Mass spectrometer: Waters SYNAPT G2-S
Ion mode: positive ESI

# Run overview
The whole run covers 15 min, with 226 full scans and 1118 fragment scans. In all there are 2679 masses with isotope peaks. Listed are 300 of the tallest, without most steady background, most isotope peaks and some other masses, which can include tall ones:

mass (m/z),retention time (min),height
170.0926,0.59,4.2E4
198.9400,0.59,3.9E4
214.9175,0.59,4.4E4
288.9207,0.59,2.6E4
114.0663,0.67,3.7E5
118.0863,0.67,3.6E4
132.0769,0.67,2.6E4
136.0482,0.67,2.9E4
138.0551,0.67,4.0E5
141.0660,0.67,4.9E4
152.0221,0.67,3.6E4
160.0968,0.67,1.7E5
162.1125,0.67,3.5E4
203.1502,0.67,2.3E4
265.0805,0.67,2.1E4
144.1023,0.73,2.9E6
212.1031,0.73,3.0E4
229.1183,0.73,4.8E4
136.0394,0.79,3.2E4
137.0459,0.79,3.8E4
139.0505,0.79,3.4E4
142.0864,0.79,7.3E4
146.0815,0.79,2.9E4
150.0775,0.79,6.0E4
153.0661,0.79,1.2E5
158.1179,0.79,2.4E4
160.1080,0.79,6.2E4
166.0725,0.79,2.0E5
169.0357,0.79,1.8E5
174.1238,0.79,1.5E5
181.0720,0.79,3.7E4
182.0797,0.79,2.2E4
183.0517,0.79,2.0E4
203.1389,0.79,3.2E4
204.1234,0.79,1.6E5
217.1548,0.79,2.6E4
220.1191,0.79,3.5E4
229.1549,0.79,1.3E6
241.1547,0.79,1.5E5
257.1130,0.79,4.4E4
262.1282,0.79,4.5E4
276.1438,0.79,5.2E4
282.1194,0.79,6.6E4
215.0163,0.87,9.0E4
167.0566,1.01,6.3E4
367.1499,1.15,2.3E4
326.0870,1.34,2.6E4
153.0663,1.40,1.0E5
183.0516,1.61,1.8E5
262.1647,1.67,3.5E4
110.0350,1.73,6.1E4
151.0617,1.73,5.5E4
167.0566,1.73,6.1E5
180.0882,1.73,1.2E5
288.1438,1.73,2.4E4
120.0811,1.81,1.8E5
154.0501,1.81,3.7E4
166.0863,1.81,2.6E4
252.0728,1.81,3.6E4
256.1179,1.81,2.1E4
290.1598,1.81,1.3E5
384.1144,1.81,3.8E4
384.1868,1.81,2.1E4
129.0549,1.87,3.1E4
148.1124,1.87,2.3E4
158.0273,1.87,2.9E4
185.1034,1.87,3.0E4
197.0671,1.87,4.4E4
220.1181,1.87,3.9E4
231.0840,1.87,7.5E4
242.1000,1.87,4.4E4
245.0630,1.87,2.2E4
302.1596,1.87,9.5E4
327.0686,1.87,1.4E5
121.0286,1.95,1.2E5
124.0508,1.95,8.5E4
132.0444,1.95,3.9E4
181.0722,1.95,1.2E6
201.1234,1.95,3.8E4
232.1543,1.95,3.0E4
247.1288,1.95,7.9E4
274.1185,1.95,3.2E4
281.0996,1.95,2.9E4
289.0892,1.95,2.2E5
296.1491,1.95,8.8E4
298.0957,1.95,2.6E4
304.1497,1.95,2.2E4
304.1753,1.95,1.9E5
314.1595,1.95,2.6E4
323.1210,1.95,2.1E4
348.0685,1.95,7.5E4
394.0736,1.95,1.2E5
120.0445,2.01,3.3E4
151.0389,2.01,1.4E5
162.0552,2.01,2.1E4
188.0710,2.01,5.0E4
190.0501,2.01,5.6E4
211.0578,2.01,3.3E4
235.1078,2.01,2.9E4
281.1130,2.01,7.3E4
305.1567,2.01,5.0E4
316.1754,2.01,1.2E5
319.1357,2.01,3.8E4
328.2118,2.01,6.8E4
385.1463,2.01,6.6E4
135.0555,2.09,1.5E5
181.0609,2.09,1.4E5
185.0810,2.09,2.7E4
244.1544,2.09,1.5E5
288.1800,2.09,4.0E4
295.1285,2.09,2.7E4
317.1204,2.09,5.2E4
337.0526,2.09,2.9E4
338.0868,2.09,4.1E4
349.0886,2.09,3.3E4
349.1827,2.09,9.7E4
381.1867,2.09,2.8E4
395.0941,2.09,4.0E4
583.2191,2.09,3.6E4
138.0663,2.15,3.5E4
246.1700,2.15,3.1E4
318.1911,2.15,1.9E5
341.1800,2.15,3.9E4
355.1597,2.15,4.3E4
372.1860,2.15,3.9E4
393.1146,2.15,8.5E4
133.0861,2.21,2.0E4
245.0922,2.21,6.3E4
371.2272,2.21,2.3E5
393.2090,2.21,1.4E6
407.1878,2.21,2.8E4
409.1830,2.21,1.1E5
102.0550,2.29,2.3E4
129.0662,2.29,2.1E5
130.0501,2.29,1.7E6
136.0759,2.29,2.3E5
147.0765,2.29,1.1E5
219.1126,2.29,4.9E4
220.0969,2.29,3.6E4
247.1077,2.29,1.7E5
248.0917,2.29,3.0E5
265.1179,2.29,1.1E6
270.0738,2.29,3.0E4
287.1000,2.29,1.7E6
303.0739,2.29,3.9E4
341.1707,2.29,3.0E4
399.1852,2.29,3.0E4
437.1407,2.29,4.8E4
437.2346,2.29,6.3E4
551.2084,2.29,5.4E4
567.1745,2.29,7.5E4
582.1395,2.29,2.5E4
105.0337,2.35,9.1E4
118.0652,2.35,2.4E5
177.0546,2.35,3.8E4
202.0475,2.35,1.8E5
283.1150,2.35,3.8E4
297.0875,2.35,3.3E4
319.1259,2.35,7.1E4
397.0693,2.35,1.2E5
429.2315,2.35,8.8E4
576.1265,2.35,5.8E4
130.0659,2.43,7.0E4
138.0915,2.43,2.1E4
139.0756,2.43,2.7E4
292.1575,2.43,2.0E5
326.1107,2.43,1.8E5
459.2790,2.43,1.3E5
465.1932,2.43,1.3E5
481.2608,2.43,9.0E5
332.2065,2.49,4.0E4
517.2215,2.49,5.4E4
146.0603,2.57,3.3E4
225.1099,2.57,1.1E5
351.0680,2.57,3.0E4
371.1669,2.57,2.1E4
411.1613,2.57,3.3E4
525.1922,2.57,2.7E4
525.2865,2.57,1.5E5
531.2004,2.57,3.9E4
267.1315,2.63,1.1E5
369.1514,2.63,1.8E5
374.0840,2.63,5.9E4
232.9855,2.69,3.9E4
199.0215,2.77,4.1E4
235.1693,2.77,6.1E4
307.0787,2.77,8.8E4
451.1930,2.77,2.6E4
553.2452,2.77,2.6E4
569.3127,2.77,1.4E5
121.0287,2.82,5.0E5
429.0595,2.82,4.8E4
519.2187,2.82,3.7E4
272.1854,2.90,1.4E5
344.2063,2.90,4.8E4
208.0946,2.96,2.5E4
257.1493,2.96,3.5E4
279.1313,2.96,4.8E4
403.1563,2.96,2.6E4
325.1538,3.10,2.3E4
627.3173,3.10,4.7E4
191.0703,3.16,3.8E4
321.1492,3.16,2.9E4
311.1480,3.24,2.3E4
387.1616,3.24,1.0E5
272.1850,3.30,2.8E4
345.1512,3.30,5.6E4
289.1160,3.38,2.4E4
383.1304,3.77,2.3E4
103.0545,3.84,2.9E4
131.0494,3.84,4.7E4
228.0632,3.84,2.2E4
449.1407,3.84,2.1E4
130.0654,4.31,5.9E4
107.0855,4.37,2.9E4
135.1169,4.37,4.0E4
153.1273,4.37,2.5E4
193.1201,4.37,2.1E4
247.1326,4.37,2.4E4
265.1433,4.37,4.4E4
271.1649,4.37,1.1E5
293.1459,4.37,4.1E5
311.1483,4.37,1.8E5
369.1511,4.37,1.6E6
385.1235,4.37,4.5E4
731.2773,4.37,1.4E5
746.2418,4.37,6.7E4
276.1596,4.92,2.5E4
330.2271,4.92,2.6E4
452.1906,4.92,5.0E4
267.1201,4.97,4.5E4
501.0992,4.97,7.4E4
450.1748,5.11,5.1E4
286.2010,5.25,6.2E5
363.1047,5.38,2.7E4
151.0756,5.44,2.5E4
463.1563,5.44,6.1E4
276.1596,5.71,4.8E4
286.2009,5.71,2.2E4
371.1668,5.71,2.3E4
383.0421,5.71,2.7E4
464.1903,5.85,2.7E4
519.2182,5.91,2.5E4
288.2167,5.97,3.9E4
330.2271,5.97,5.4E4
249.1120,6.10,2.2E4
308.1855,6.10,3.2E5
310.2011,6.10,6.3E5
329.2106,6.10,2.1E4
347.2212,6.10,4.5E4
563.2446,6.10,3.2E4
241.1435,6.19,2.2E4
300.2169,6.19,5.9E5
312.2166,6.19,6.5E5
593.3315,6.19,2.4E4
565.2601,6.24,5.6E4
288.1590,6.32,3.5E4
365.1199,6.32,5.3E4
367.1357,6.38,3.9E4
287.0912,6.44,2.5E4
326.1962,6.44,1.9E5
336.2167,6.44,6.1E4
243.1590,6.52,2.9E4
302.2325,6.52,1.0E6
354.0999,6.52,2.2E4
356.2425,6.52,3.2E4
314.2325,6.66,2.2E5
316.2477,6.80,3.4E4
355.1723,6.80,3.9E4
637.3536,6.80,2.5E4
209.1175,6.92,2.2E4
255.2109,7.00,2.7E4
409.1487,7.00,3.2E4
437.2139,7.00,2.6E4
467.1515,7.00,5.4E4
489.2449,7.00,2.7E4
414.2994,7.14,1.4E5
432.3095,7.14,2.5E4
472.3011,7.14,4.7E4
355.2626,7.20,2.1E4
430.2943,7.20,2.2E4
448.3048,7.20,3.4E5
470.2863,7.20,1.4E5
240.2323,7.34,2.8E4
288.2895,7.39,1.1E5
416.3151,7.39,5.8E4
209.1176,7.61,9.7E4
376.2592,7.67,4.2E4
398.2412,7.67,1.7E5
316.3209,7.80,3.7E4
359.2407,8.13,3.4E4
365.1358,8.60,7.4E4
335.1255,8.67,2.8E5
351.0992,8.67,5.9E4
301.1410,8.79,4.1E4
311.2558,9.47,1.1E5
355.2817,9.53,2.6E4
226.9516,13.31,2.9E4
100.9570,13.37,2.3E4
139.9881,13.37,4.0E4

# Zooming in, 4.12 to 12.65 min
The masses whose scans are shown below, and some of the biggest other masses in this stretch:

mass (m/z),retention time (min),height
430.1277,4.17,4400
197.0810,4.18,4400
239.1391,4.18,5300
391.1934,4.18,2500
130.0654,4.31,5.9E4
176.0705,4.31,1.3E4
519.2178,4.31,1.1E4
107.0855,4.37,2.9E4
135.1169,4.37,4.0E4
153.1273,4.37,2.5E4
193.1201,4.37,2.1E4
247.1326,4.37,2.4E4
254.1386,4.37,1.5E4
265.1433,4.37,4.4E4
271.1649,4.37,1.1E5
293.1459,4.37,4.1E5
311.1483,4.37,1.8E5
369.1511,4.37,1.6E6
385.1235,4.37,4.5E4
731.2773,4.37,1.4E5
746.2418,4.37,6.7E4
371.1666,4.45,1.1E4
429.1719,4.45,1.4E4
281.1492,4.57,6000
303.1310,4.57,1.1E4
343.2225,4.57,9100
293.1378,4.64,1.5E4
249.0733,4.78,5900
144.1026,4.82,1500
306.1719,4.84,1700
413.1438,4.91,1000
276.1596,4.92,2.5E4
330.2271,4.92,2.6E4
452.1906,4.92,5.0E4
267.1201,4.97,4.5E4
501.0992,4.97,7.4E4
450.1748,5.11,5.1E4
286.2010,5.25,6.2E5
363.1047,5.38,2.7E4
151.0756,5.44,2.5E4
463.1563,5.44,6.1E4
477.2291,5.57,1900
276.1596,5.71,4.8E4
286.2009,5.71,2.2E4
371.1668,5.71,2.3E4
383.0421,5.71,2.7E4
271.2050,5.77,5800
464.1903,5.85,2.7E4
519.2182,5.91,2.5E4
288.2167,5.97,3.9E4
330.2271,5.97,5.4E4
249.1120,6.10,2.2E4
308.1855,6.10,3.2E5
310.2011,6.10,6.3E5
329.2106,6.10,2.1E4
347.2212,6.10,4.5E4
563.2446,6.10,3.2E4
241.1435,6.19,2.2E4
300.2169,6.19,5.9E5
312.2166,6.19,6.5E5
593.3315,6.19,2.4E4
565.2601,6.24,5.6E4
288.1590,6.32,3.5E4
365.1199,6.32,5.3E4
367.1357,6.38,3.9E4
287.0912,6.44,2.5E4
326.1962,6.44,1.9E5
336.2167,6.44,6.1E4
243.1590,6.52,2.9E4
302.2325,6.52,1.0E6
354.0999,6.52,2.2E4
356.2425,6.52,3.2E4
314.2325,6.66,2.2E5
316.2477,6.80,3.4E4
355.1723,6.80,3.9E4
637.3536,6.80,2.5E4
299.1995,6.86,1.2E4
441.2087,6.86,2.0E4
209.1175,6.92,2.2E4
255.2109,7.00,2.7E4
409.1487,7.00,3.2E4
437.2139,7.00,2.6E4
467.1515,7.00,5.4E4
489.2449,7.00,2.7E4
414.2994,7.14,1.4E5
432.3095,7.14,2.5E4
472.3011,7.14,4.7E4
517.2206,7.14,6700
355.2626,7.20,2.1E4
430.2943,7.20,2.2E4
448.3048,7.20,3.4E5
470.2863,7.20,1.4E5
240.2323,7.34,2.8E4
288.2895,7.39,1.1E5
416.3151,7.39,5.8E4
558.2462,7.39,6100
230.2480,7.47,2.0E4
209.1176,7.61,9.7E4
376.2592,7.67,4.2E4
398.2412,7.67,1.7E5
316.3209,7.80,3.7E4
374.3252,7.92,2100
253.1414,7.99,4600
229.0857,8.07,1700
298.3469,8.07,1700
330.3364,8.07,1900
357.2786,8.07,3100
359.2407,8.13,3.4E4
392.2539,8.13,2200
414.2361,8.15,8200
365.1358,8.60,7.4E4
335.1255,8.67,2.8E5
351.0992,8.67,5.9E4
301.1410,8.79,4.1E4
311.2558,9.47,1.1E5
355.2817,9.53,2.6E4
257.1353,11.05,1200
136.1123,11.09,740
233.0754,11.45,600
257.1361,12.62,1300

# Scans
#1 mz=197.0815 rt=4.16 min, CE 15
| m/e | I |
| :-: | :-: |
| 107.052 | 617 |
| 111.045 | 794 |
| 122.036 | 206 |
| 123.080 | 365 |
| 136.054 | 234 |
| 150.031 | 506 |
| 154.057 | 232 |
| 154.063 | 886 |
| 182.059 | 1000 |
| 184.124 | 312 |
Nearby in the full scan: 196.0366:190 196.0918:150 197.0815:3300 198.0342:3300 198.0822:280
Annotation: Tentative composition C10H13O4+.
Peak formulas, by exact mass: m/z 123.080 C8H11O+ (C2H2O3 lost); m/z 111.045 C6H7O2+ (C4H6O2 lost)

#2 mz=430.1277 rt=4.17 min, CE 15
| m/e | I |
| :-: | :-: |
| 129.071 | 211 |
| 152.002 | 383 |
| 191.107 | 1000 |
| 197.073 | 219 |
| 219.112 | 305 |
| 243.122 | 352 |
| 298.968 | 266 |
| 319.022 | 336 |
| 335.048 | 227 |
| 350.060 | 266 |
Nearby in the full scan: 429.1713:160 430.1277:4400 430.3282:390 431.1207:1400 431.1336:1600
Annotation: Formula candidates: C17H24N3O8S+ 0.18. By mass alone: 129.071 C10H9+.

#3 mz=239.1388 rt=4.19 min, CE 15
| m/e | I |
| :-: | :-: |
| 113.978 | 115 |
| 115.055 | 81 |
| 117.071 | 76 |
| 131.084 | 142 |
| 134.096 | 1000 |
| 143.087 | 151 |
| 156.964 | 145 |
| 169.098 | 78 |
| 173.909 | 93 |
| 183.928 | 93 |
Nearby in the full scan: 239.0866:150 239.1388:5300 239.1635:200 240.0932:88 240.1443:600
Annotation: Likely formula C12H18N2O3 ([M+H]+, ion C12H19N2O3+). Class: Carboxylic acids and derivatives. This scan alone may not settle the call.
Peak formulas, by exact mass: m/z 169.098 C8H13N2O2+ (C4H6O lost); m/z 143.087 C11H11+; m/z 134.096 C9H12N+; m/z 117.071 C9H9+; m/z 115.055 C9H7+
Ranked candidates for C12H18N2O3 [M+H]+: 19% CC(=O)NC(CCCCn1cccc1)C(=O)O (in silico); 81% none of these

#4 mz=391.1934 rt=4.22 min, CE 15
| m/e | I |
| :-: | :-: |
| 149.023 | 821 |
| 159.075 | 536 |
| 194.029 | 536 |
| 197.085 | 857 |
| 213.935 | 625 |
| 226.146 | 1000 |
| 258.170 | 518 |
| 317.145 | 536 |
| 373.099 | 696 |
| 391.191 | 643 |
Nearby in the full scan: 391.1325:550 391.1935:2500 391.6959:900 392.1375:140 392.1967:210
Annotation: Unassigned.

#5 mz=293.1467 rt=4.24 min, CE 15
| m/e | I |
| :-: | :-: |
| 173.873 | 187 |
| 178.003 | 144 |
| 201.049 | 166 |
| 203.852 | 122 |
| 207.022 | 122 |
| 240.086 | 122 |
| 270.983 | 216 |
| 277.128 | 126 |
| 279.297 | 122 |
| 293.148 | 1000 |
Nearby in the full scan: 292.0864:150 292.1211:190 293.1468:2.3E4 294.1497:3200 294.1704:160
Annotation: Tentative composition C13H22N2NaO4+. Another ion of the same compound would help confirm this.

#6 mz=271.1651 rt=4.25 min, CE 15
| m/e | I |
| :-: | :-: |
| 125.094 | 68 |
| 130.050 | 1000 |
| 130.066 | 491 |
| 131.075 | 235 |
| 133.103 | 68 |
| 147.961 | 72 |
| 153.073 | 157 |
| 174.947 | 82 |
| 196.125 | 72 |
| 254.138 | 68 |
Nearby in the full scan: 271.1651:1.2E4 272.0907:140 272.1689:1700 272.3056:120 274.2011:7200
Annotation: Tentative composition C13H23N2O4+.
Peak formulas, by exact mass: m/z 254.138 C13H20NO4+ (NH3 lost); m/z 133.103 C10H13+; m/z 130.066 C9H8N+; m/z 130.050 C5H8NO3+

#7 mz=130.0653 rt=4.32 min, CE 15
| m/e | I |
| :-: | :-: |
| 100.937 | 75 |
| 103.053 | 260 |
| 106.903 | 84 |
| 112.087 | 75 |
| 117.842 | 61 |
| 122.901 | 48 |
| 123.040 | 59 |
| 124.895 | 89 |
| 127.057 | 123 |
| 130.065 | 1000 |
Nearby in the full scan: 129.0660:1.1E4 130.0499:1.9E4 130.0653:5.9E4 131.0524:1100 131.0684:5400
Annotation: Appears at about the same time as scan 6, which has this ion among its fragments, so it may be a piece formed before the scan. Without that clue: Tentative composition C9H8N+.

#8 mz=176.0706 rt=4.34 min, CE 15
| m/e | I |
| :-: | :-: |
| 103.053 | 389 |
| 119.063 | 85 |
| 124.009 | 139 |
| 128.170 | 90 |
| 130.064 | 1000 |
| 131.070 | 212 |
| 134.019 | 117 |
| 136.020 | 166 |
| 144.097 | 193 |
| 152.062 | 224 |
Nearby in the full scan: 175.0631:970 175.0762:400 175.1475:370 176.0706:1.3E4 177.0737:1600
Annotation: Likely formula C10H9NO2 ([M+H]+, ion C10H10NO2+).
Peak formulas, by exact mass: m/z 130.064 C9H8N+ (CH2O2 lost); m/z 103.053 C8H7+ (C2H3NO2 lost)

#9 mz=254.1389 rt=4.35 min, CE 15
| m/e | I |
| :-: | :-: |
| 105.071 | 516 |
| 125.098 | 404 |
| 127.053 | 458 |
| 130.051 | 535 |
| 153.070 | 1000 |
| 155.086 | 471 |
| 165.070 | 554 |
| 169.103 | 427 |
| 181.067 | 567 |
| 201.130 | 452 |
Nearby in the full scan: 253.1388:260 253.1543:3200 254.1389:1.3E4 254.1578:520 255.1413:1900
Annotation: Elutes with scan 6, and together they fit one molecule, C13H22N2O4, as [M+H]+ there and [M+H-NH3]+ here. So this ion is probably C13H20NO4+.

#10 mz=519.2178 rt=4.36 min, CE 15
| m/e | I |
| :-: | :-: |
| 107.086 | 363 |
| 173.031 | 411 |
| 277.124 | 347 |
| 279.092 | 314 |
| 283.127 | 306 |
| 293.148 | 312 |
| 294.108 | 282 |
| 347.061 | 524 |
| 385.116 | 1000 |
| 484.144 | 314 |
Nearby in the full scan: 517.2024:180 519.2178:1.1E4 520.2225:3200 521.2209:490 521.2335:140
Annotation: Likely formula C25H36O10 ([M+Na]+, ion C25H36NaO10+). This scan alone may not settle the call.
Peak formulas, by exact mass: m/z 385.116 C17H21O10+; m/z 107.086 C8H11+

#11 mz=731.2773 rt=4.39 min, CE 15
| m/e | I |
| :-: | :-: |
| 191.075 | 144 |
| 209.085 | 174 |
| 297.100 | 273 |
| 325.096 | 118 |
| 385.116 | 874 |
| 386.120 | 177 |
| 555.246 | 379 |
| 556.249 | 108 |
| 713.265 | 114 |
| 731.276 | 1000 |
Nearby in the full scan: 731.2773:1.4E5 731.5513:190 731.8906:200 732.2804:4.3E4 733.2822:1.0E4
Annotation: Formula candidates: C34H43N4O14+ 0.14. Losses from the precursor: H2O to 713.265, C6H8O6 to 555.246.

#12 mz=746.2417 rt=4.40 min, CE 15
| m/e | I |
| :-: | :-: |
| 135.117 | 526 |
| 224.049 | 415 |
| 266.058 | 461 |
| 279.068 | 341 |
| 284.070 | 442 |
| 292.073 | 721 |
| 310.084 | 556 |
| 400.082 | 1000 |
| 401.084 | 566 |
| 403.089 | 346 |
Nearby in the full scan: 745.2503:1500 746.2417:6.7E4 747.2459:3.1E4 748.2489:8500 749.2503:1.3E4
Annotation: Formula candidates: C32H45NO17P+ 0.12. By mass alone: 135.117 C10H15+.

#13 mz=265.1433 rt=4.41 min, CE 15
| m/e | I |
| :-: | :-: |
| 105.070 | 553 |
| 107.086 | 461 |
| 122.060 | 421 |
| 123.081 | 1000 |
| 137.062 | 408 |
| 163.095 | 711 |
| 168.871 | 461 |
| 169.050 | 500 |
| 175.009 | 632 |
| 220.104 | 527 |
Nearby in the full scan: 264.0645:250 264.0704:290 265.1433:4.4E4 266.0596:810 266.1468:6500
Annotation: Composition C15H21O4+; not identified further. Much of the strong signal is not assigned to this ion.

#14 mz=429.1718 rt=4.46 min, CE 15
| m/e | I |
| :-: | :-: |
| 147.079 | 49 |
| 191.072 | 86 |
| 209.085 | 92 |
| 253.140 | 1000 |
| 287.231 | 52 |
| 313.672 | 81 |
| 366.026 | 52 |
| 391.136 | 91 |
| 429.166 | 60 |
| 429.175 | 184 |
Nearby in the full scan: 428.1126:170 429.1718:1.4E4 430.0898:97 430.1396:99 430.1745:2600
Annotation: Composition C18H30NaO10+; not identified further. This scan alone may not settle the call.
Peak formulas, by exact mass: m/z 429.175 C18H30NaO10+ precursor; m/z 253.140 C12H22NaO4+; m/z 191.072 C11H11O3+

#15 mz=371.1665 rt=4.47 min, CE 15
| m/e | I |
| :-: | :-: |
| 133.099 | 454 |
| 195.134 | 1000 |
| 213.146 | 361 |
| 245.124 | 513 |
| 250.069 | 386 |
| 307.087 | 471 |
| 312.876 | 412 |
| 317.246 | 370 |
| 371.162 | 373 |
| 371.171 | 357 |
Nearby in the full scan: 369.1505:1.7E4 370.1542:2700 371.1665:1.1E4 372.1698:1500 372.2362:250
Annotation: Losses from the precursor: C6H8O6 to 195.134.

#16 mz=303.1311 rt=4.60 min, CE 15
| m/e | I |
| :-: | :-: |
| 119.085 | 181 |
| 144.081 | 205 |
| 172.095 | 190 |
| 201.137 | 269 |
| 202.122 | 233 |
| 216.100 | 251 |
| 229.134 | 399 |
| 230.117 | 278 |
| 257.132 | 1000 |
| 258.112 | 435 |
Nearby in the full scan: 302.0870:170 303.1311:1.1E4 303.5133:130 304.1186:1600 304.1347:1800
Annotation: Tentative composition C14H20N2NaO4+. Another ion of the same compound would help confirm this.
Peak formulas, by exact mass: m/z 258.112 C13H17NNaO3+ (CH3NO lost); m/z 229.134 C14H17N2O+; m/z 172.095 C6H15NNaO3+; m/z 144.081 C10H10N+; m/z 119.085 C9H11+

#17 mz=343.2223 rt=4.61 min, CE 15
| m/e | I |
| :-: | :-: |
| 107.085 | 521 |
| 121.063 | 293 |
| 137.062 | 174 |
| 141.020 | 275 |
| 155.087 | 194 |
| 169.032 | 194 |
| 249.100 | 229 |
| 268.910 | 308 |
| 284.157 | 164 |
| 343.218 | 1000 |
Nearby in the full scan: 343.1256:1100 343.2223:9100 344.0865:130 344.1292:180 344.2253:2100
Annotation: By mass alone: 155.087 C12H11+, 107.085 C8H11+.

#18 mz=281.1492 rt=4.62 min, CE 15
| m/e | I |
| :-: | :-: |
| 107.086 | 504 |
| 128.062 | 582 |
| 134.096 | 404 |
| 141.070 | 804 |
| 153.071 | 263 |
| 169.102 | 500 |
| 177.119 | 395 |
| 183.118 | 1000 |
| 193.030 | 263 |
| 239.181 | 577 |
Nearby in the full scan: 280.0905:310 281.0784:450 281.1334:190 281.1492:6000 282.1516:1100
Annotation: Tentative composition C14H21N2O4+. This scan alone may not settle the call.
Peak formulas, by exact mass: m/z 169.102 C13H13+; m/z 153.071 C12H9+; m/z 141.070 C11H9+; m/z 134.096 C9H12N+; m/z 107.086 C8H11+

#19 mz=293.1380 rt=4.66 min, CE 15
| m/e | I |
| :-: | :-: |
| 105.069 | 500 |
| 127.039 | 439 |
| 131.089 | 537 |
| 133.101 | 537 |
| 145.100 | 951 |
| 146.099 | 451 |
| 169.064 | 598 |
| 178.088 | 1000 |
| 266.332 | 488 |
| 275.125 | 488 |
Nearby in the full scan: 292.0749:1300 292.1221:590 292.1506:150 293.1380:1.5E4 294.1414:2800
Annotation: Composition C16H21O5+; not identified further. Another ion of the same compound would help confirm this. Much of the strong signal is not assigned to this ion.

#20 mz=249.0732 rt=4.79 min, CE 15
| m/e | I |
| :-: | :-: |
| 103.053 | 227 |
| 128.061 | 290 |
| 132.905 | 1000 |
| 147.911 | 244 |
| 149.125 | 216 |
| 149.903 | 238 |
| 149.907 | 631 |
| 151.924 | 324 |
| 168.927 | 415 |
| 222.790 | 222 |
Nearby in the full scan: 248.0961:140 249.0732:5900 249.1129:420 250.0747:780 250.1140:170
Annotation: No annotation.

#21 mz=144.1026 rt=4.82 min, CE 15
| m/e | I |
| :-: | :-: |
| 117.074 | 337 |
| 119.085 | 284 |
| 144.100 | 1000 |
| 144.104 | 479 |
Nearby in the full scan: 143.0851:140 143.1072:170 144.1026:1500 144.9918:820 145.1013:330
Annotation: Composition C7H14NO2+; not identified further. This scan alone may not settle the call.

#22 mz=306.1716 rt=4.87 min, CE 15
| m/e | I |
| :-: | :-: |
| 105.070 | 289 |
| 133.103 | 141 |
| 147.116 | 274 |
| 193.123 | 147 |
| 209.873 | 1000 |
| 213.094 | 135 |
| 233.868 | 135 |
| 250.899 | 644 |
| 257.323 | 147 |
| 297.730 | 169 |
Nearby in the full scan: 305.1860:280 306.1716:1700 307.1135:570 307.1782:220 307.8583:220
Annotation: Tentative composition C17H24NO4+. This scan alone may not settle the call. Much of the strong signal is not assigned to this ion.

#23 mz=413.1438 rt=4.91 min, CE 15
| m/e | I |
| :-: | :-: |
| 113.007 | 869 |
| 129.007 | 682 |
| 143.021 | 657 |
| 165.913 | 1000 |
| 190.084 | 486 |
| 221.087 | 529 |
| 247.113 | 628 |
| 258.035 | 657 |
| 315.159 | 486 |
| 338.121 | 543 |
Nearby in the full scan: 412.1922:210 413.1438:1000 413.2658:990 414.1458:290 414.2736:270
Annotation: Tentative composition C19H25O10+. Another ion of the same compound would help confirm this. Much of the strong signal is not assigned to this ion. The spectrum may be mixed.

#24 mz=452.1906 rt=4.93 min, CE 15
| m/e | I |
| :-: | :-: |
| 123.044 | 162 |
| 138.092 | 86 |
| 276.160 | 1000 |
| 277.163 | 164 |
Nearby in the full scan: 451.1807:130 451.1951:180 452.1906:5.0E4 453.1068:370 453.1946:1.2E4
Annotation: Likely formula C22H29NO9 ([M+H]+, ion C22H30NO9+). Class: Organooxygen compounds.
Peak formulas, by exact mass: m/z 276.160 C16H22NO3+; m/z 138.092 C8H12NO+; m/z 123.044 C7H7O2+

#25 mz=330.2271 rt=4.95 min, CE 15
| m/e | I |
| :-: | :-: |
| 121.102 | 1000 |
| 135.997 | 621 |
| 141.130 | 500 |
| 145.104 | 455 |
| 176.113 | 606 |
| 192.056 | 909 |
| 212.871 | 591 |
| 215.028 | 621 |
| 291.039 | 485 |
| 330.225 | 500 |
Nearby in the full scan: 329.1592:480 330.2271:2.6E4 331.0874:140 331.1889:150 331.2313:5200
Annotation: Tentative composition C17H32NO5+. This scan alone may not settle the call. Much of the strong signal is not assigned to this ion.

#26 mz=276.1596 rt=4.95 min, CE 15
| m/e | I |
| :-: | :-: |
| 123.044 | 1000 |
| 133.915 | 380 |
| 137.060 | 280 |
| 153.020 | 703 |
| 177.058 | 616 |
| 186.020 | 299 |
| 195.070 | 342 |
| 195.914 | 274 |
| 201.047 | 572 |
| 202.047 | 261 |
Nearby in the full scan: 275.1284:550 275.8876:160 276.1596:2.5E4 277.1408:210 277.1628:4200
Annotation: Appears at about the same time as scan 24, which has this ion among its fragments, so it may be a piece formed before the scan. Going by this scan only: Tentative composition C16H22NO3+. Much of the strong signal is not assigned to this ion.

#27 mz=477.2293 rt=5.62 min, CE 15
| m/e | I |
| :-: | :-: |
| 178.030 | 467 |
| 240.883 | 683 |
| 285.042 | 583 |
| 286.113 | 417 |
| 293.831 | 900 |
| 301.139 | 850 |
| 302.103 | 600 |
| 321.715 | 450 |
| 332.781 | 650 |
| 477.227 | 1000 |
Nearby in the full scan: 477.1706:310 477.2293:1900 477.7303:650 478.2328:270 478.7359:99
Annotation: Tentative composition C20H38NaO11+. Another ion of the same compound would help confirm this. Much of the strong signal is not assigned to this ion. The spectrum may be mixed.

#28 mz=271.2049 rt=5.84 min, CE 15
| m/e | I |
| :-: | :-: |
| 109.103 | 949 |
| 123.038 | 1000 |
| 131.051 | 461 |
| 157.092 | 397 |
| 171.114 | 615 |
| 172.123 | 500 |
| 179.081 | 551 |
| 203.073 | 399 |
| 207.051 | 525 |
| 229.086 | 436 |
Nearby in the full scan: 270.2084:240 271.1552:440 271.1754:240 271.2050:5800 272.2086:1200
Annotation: By mass alone: 109.103 C8H13+.

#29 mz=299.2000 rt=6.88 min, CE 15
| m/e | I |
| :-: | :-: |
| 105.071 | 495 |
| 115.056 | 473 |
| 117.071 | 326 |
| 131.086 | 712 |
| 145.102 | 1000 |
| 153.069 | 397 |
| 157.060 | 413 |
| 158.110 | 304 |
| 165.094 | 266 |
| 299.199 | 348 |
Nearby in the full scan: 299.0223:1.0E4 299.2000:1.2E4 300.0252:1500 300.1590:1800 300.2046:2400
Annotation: Tentative composition C20H27O2+. The spectrum may be mixed.
Peak formulas, by exact mass: m/z 299.199 C20H27O2+ precursor; m/z 153.069 C12H9+; m/z 145.102 C11H13+; m/z 131.086 C10H11+; m/z 117.071 C9H9+; m/z 115.056 C9H7+; m/z 105.071 C8H9+
Ranked candidates for C20H26O2 [M+H]+: 6% Norethynodrel, C#CC1(O)CCC2C3CCC4=C(CCC(=O)C4)C3CCC21C; 4% Norethindrone, C#CC1(O)CCC2C3CCC4=CC(=O)CCC4C3CCC21C; 90% none of these

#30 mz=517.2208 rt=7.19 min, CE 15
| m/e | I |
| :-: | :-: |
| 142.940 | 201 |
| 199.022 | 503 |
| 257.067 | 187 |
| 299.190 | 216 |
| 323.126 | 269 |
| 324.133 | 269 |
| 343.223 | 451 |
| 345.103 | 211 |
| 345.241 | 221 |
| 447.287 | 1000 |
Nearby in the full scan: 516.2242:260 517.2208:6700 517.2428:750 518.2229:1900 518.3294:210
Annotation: Unassigned.

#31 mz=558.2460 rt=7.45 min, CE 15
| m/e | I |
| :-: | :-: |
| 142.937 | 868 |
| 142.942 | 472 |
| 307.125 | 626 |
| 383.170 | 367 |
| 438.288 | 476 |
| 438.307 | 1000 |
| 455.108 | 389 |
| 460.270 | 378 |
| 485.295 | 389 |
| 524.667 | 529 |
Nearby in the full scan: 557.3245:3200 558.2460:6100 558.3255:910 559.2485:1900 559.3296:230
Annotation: Losses from the precursor: H3PO4 to 460.270.

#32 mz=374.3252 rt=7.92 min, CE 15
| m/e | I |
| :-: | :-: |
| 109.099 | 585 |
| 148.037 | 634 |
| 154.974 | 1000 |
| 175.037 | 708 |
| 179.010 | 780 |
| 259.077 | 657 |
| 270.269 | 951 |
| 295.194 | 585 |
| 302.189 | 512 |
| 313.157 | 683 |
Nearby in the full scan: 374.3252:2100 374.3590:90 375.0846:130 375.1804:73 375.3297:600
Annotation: Tentative composition C21H44NO4+. This scan alone may not settle the call. Much of the strong signal is not assigned to this ion.

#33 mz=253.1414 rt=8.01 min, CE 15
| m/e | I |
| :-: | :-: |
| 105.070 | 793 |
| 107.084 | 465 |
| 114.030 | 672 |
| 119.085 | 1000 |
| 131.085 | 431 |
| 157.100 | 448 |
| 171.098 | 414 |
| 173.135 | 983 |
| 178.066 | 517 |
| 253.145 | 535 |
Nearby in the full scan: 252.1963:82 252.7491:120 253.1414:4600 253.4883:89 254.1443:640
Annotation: Tentative composition C14H21O4+. The call may need more than this one scan. Much of the strong signal is not assigned to this ion.

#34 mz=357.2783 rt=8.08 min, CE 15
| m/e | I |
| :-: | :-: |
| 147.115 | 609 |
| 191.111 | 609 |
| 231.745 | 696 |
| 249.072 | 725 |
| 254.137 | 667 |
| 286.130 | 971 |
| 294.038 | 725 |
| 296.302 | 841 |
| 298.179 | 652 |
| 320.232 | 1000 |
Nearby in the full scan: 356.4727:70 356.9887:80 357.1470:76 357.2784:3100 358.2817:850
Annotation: Composition C24H37O2+; not identified further. This scan alone may not settle the call. Much of the strong signal is not assigned to this ion.

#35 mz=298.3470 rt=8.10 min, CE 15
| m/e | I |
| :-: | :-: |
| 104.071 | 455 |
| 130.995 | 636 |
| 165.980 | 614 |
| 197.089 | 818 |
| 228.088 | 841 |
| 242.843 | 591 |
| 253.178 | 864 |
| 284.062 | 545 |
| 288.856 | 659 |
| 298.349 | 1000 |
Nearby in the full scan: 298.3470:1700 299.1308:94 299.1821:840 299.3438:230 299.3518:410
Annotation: Composition C20H44N+; not identified further. This scan alone may not settle the call. Much of the strong signal is not assigned to this ion.

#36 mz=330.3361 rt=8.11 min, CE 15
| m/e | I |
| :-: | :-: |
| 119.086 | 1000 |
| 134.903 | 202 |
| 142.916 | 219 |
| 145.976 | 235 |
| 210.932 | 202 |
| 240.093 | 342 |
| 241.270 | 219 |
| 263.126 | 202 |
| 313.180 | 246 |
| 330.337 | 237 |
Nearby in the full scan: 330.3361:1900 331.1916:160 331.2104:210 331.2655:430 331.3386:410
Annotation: Tentative composition C20H44NO2+. This scan alone may not settle the call. Much of the strong signal is not assigned to this ion.

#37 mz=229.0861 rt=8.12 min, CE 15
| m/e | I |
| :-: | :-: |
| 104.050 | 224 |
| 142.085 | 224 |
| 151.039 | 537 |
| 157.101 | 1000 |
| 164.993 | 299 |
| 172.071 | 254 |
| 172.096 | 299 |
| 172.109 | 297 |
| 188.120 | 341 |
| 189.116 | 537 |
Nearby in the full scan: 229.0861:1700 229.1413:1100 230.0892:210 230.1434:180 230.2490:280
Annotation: Tentative composition C14H13O3+. Much of the strong signal is not assigned to this ion. The spectrum may be mixed.

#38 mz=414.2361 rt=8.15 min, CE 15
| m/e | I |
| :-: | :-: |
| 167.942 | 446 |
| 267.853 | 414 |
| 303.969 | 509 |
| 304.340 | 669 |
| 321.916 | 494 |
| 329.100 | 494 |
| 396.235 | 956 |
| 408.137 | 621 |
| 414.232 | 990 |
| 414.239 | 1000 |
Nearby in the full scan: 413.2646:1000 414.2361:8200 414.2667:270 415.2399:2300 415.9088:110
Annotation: No confident match or formula.

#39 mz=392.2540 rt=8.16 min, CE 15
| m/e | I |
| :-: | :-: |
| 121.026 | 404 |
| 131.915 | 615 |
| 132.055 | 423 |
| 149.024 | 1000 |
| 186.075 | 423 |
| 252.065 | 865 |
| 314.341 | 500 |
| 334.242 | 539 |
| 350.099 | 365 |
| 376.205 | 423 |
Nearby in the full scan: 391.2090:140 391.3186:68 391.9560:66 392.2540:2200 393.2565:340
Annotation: Tentative composition C21H39KNO3+. Another ion of the same compound would help confirm this. Much of the strong signal is not assigned to this ion.

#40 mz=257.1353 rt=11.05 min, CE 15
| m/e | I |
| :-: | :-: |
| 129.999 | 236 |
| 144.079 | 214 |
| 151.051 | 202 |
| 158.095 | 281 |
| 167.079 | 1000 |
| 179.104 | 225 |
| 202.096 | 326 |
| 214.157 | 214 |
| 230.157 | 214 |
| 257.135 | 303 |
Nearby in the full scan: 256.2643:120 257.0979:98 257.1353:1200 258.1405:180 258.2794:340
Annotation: Unknown.

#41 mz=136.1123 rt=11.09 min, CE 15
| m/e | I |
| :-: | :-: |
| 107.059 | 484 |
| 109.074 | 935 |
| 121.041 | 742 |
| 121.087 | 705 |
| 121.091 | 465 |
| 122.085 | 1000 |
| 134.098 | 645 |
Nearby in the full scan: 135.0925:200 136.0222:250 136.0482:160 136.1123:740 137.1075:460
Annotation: Tentative composition C9H14N+. Much of the strong signal is not assigned to this ion. The spectrum may be mixed.

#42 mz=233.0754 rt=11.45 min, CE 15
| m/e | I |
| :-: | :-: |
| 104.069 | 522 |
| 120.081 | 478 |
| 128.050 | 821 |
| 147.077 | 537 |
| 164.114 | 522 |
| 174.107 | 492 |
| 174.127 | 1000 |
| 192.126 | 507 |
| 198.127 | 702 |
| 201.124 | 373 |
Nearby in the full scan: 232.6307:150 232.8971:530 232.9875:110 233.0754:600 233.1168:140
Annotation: By mass alone: 128.050 C9H6N+, 120.081 C8H10N+, 104.069 C4H10NO2+. Often a marker: 120.081 (phenylalanine immonium); isomers are possible. The spectrum may be mixed.

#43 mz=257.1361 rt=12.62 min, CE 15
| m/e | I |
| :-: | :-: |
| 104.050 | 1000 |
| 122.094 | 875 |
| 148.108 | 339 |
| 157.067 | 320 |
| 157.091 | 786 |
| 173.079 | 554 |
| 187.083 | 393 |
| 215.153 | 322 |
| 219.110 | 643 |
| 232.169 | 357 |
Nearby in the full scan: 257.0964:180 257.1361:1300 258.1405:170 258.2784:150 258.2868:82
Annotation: By mass alone: 148.108 C5H14N3O2+, 104.050 C7H6N+.

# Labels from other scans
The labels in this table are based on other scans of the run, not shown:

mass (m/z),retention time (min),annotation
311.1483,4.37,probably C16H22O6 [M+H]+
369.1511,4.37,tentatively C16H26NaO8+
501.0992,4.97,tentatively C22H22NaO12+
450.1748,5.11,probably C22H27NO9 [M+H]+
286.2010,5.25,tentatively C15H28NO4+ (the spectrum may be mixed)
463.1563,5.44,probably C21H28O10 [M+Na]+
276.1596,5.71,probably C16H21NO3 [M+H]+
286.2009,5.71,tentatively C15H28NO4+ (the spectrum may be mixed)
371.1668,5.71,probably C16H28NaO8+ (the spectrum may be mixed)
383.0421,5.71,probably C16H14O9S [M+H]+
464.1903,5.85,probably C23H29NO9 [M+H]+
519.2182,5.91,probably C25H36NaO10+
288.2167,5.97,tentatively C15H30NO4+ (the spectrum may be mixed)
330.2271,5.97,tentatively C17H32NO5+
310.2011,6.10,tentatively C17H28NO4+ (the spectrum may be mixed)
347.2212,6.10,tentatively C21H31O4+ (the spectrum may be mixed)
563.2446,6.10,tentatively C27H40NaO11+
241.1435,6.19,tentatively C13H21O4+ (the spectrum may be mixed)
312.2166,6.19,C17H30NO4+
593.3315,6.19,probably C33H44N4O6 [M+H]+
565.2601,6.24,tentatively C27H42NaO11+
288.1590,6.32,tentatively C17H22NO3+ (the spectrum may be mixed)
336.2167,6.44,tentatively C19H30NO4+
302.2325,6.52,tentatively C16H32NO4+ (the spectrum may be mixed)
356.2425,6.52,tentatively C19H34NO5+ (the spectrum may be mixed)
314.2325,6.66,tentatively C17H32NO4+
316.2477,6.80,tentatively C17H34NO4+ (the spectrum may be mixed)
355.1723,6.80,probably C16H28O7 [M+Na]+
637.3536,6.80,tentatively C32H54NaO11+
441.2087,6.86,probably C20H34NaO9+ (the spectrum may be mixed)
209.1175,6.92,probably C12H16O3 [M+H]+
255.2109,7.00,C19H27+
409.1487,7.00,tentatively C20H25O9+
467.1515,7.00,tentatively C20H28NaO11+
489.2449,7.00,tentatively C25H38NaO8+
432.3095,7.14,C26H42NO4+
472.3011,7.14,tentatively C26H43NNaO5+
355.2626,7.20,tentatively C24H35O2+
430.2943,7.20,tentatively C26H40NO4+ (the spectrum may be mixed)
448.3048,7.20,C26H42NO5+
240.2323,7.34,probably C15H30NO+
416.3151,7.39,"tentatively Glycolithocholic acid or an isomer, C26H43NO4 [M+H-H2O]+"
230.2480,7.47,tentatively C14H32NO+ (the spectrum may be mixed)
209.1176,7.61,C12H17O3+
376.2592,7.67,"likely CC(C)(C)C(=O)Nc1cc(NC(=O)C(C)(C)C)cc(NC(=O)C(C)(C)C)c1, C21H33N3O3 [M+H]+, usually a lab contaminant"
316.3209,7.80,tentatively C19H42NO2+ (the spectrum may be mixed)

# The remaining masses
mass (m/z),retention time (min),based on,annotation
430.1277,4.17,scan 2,unlabelled
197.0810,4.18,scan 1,tentatively C10H13O4+
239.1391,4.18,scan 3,probably C12H18N2O3 [M+H]+
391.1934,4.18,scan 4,unlabelled
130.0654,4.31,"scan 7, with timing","C9H8N+, probably an in-source fragment of the molecule that gives 271.1649 (tentatively C13H22N2O4)"
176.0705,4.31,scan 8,probably C10H9NO2 [M+H]+
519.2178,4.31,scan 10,probably C25H36O10 [M+Na]+
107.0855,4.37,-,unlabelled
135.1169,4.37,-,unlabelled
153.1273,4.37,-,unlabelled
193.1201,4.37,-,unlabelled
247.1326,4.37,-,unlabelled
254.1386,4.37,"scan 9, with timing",probably [M+H-NH3]+ of the molecule that gives 271.1649 (tentatively C13H22N2O4)
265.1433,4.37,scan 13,probably C15H21O4+ (the spectrum may be mixed)
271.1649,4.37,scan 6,"tentatively C13H23N2O4+, which with 293.1459, 254.1386 and 130.0654 fits [M+H]+ of C13H22N2O4"
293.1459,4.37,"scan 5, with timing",probably [M+Na]+ of the molecule that gives 271.1649 (tentatively C13H22N2O4)
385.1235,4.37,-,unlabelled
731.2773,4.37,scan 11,unlabelled
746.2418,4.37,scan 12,unlabelled
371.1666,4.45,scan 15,unlabelled
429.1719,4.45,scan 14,probably C18H30NaO10+
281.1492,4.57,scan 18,tentatively C14H21N2O4+
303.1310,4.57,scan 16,tentatively C14H20N2NaO4+
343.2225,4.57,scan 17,unlabelled
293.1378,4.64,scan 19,probably C16H21O5+ (the spectrum may be mixed)
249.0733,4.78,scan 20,unlabelled
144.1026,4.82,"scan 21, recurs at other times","probably C7H14NO2+ (perhaps background, or a peak's tail)"
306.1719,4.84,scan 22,tentatively C17H24NO4+ (the spectrum may be mixed)
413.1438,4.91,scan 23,tentatively C19H25O10+ (the spectrum may be mixed)
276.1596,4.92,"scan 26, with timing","C16H22NO3+, probably an in-source fragment of the molecule that gives 452.1906 (C22H29NO9)"
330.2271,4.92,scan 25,tentatively C17H32NO5+ (the spectrum may be mixed)
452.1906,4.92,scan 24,probably C22H29NO9 [M+H]+
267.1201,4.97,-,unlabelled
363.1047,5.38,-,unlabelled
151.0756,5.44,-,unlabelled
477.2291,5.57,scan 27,tentatively C20H38NaO11+ (the spectrum may be mixed)
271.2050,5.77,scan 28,unlabelled
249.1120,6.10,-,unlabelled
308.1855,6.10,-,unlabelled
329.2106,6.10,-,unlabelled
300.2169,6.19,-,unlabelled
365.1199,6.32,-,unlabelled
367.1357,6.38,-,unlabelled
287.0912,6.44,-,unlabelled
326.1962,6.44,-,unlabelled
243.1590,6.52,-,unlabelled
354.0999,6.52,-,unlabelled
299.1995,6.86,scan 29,tentatively C20H27O2+ (the spectrum may be mixed)
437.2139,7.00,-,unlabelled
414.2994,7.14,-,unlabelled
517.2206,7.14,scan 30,unlabelled
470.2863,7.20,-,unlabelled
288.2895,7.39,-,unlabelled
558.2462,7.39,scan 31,unlabelled
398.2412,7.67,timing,"probably [M+Na]+ of the molecule that gives 376.2592 (C21H33N3O3), usually a lab contaminant"
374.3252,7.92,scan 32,tentatively C21H44NO4+ (the spectrum may be mixed)
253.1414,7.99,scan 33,tentatively C14H21O4+ (the spectrum may be mixed)
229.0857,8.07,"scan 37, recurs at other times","tentatively C14H13O3+ (the spectrum may be mixed) (perhaps background, or a peak's tail)"
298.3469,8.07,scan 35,probably C20H44N+ (the spectrum may be mixed)
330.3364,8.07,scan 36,tentatively C20H44NO2+ (the spectrum may be mixed)
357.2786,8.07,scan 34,probably C24H37O2+ (the spectrum may be mixed)
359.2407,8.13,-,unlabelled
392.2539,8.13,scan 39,tentatively C21H39KNO3+ (the spectrum may be mixed)
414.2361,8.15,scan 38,unlabelled
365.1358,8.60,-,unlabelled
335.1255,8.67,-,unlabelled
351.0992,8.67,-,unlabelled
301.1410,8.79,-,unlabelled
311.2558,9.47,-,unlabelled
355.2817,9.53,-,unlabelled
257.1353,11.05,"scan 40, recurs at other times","unlabelled (perhaps background, or a peak's tail)"
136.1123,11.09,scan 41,tentatively C9H14N+ (the spectrum may be mixed)
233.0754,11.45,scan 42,unlabelled
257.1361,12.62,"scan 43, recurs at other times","unlabelled (perhaps background, or a peak's tail)"

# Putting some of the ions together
- At 4.37 min, 4 masses probably come from one molecule, C13H22N2O4: 271.1649 [M+H]+, 293.1459 [M+Na]+, 254.1386 [M+H-NH3]+ and 130.0654 fragment.
- At 4.92 min, 2 masses probably come from one molecule, C22H29NO9: 452.1906 [M+H]+ and 276.1596 fragment.
- At 7.67 min, 2 masses probably come from one molecule, likely CC(C)(C)C(=O)Nc1cc(NC(=O)C(C)(C)C)cc(NC(=O)C(C)(C)C)c1 (C21H33N3O3), usually a lab contaminant: 376.2592 [M+H]+ and 398.2412 [M+Na]+.